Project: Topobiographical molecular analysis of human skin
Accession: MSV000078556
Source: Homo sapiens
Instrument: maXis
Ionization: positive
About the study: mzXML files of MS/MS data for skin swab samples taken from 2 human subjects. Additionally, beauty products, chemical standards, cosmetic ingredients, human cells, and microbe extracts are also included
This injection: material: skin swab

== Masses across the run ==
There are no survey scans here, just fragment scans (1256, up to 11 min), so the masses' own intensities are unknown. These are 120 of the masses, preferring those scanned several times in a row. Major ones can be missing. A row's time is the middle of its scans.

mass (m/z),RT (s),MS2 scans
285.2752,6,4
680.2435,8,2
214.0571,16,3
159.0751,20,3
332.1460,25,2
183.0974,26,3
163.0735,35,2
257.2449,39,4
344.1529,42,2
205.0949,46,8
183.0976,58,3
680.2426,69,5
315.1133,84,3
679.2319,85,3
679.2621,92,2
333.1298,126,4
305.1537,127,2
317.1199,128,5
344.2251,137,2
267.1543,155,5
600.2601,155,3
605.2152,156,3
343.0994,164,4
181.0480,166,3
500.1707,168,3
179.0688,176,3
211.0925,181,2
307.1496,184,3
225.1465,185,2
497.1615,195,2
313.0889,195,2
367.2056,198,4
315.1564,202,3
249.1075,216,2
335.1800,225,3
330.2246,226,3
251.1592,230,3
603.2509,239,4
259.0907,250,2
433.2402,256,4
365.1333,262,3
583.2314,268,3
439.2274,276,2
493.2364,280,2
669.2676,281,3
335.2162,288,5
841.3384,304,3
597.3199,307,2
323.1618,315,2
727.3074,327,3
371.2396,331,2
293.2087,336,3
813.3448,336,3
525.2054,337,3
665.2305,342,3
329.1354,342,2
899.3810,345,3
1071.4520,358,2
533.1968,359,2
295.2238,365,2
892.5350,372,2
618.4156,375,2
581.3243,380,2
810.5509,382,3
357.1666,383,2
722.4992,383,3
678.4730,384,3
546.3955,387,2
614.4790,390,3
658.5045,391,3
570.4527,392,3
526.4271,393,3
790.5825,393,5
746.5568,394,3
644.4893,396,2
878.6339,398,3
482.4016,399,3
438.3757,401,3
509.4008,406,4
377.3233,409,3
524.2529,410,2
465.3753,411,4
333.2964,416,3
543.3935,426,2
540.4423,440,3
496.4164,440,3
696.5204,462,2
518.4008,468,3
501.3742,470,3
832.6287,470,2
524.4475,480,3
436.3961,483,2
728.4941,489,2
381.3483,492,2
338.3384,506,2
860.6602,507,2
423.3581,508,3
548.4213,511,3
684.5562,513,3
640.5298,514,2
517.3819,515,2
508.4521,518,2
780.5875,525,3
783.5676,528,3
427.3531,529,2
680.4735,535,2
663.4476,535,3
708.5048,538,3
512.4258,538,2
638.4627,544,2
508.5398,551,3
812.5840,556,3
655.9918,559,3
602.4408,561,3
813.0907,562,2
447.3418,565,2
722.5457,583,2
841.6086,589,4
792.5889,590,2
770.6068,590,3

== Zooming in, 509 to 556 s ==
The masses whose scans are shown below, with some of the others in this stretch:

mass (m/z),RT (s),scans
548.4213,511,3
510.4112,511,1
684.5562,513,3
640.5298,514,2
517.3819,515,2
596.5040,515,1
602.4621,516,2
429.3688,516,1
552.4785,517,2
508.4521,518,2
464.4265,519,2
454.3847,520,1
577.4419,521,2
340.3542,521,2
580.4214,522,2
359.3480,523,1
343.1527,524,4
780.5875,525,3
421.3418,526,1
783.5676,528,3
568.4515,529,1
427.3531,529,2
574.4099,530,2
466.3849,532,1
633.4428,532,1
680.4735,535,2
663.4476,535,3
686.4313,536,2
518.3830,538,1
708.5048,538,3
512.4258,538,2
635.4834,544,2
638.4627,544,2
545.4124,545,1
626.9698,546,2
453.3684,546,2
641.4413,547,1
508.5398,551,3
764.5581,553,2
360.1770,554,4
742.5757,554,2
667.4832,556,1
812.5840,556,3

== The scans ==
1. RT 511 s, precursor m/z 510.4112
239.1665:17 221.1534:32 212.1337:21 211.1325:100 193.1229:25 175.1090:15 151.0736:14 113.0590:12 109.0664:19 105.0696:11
Best ion formula, uncertain: C30H56NO5+. A better scan would help confirm this.

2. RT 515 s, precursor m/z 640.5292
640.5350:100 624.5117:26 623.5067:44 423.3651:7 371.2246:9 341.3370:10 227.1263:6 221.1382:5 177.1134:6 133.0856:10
Tentatively CCCCCCCCCCCCCCCCCCOCCOCCOCCOCCOCCOCCOCCOCCO or a related isomer (C34H70O9, [M+NH4]+). A better scan would help confirm this.

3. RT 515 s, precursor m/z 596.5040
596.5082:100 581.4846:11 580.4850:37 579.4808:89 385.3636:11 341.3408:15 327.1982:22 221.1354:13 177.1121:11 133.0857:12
C32H70NO8+; most likely C32H66O8 as [M+NH4]+. No structure assigned. A better scan would help confirm this.
Candidates for C32H66O8 [M+NH4]+, with the chance of each:
  CCCCCCCCCCCCCCCCCCOCCOCCOCCOCCOCCOCCOCCO (0.43)
  other (0.57)

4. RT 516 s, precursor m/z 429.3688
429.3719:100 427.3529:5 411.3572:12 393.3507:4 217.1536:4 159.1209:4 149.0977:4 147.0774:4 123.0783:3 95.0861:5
Best ion formula, uncertain: C29H49O2+. A better scan would help confirm this.

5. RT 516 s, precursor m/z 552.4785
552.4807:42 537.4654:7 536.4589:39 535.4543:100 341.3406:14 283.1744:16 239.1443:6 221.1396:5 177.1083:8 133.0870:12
C30H66NO7+; most likely C30H62O7 as [M+NH4]+. No structure assigned. Class: Organooxygen compounds. A better scan would help confirm this.
Candidates for C30H62O7 [M+NH4]+, with the chance of each:
  CCCCCCCCCCCCCCCCCCOCCOCCOCCOCCOCCOCCO (0.44)
  other (0.56)

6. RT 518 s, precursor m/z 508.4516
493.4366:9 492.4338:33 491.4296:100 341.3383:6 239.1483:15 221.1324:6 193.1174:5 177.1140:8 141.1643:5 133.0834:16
C28H62NO6+; most likely C28H58O6 as [M+NH4]+. No structure assigned. A better scan would help confirm this.
Candidates for C28H58O6 [M+NH4]+, with the chance of each:
  2-[2-[2-[2-(2-octadecoxyethoxy)ethoxy]ethoxy]ethoxy]ethanol, CCCCCCCCCCCCCCCCCCOCCOCCOCCOCCOCCO (0.32)
  other (0.68)

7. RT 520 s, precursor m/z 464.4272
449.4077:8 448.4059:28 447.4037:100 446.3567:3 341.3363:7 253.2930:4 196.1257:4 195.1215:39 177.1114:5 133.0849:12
Fragments: 447.4037 C26H55O5+, 195.1215 C8H19O5+. Tentatively 2-[2-[2-(2-octadecoxyethoxy)ethoxy]ethoxy]ethanol, CCCCCCCCCCCCCCCCCCOCCOCCOCCOCCO or a related isomer (C26H54O5, [M+NH4]+).

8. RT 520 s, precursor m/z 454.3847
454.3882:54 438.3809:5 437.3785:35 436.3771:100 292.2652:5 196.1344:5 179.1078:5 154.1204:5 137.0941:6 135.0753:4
Best ion formula, uncertain: C27H52NO4+. A better scan would help confirm this.

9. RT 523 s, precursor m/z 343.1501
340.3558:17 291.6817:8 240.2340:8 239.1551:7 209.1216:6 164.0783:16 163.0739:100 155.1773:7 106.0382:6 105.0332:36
[M+H]+ of C20H22O5; best candidate, uncertain: Di(propylene glycol) dibenzoate, CC(COCC(C)OC(=O)c1ccccc1)OC(=O)c1ccccc1. A better scan would help confirm this.
Candidates for C20H22O5 [M+H]+, with the chance of each:
  Di(propylene glycol) dibenzoate, CC(COCC(C)OC(=O)c1ccccc1)OC(=O)c1ccccc1 (0.66)
  3-(3-benzoyloxypropoxy)propyl benzoate, O=C(OCCCOCCCOC(=O)c1ccccc1)c1ccccc1 (0.08)
  2-(2-benzoyloxypropoxy)propyl benzoate, CC(COC(=O)c1ccccc1)OCC(C)OC(=O)c1ccccc1 (0.05)
  other (0.21)

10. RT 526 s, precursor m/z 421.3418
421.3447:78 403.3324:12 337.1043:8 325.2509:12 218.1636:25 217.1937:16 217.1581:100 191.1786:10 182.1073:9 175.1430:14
Best ion formula, uncertain: C30H45O+. A better scan would help confirm this.

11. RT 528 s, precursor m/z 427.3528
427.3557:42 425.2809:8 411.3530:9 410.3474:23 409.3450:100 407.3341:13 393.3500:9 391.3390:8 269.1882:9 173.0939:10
Best ion formula, uncertain: C29H47O2+. A better scan would help confirm this.

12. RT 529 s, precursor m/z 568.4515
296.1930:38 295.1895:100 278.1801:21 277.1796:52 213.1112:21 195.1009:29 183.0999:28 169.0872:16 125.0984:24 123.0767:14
Assigned ions: 295.1895 C17H27O4+, 277.1796 C17H25O3+, 195.1009 C11H15O3+. C33H62NO6+; most likely C33H58O6 as [M+NH4]+. No structure assigned.

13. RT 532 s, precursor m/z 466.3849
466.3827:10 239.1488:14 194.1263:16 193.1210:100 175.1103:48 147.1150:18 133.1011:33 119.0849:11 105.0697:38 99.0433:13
Best ion formula, uncertain: C28H52NO4+. A better scan would help confirm this.

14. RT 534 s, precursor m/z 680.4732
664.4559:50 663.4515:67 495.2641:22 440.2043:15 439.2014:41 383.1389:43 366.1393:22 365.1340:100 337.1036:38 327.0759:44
Best ion formula, uncertain: C42H67NO4P+. A better scan would help confirm this.

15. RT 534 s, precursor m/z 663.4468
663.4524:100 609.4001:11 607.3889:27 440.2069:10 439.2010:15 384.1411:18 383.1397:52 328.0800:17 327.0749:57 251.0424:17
Best ion formula, uncertain: C42H64O4P+. A better scan would help confirm this.

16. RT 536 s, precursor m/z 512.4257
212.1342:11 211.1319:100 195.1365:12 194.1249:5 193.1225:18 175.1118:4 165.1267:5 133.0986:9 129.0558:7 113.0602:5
Assigned product ions: 211.1319 C12H19O3+, 195.1365 C12H19O2+, 193.1225 C12H17O2+, 165.1267 C11H17O+, 133.0986 C10H13+, 113.0602 C6H9O2+. Best ion formula, uncertain: C30H58NO5+.

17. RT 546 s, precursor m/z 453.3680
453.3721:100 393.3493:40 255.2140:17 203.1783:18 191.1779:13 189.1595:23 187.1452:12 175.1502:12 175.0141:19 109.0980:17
Best ion formula, uncertain: C31H49O2+. A better scan would help confirm this.

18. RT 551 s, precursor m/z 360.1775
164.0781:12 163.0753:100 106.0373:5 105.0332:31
Peaks explained: 163.0753 C10H11O2+, 105.0332 C7H5O+. Likely Di(propylene glycol) dibenzoate, CC(COCC(C)OC(=O)c1ccccc1)OC(=O)c1ccccc1 or a close isomer (C20H22O5, [M+NH4]+).
Candidates for C20H22O5 [M+NH4]+, with the chance of each:
  Di(propylene glycol) dibenzoate, CC(COCC(C)OC(=O)c1ccccc1)OC(=O)c1ccccc1 (0.34)
  2-(2-benzoyloxypropoxy)propyl benzoate, CC(COC(=O)c1ccccc1)OCC(C)OC(=O)c1ccccc1 (0.14)
  2-(1-benzoyloxypropan-2-yloxy)propyl benzoate, CC(COC(=O)c1ccccc1)OC(C)COC(=O)c1ccccc1 (0.06)
  3-(3-benzoyloxypropoxy)propyl benzoate, O=C(OCCCOCCCOC(=O)c1ccccc1)c1ccccc1 (0.04)
  other (0.42)

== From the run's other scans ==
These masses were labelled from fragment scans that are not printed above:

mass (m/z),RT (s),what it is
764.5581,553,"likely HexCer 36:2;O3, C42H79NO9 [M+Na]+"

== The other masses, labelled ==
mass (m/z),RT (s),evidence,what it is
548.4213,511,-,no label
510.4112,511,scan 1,tentatively C30H56NO5+
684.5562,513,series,"likely a PEG-type polymer or detergent, in a series with steps of C2H4O"
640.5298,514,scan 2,"tentatively CCCCCCCCCCCCCCCCCCOCCOCCOCCOCCOCCOCCOCCOCCO or an isomer, C34H70O9 [M+NH4]+, usually a lab contaminant"
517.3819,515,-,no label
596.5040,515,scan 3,"probably C32H66O8 [M+NH4]+, in a PEG-type series, so probably a contaminant"
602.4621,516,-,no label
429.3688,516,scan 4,tentatively C29H49O2+
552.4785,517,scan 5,"probably C30H62O7 [M+NH4]+, in a PEG-type series, so probably a contaminant"
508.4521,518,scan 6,"probably C28H58O6 [M+NH4]+, in a PEG-type series, so probably a contaminant"
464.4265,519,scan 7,"tentatively 2-[2-[2-(2-octadecoxyethoxy)ethoxy]ethoxy]ethanol or an isomer, C26H54O5 [M+NH4]+, usually a lab contaminant"
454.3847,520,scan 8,tentatively C27H52NO4+
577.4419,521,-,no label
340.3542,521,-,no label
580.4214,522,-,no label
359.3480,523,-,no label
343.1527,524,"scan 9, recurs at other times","tentatively Di(propylene glycol) dibenzoate, C20H22O5 [M+H]+, usually a lab contaminant (perhaps background, or a peak's tail)"
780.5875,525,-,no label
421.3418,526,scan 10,tentatively C30H45O+
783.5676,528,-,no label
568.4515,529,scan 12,probably C33H58O6 [M+NH4]+
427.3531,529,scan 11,tentatively C29H47O2+
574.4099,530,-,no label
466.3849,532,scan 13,tentatively C28H52NO4+
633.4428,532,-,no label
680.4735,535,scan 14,tentatively C42H67NO4P+
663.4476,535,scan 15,tentatively C42H64O4P+
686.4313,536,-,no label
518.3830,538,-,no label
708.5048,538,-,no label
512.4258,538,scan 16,tentatively C30H58NO5+
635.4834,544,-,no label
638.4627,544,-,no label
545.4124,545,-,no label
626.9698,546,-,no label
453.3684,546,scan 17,tentatively C31H49O2+
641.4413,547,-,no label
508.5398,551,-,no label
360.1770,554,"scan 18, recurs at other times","likely Di(propylene glycol) dibenzoate or an isomer, C20H22O5 [M+NH4]+, usually a lab contaminant (perhaps background, or a peak's tail)"
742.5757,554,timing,probably [M+H]+ of the molecule that gives 764.5581 (likely HexCer 36:2;O3)
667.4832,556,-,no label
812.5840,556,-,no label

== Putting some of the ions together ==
- At 553 s, 2 masses probably come from one molecule, likely HexCer 36:2;O3 (C42H79NO9): 764.5581 [M+Na]+ and 742.5757 [M+H]+.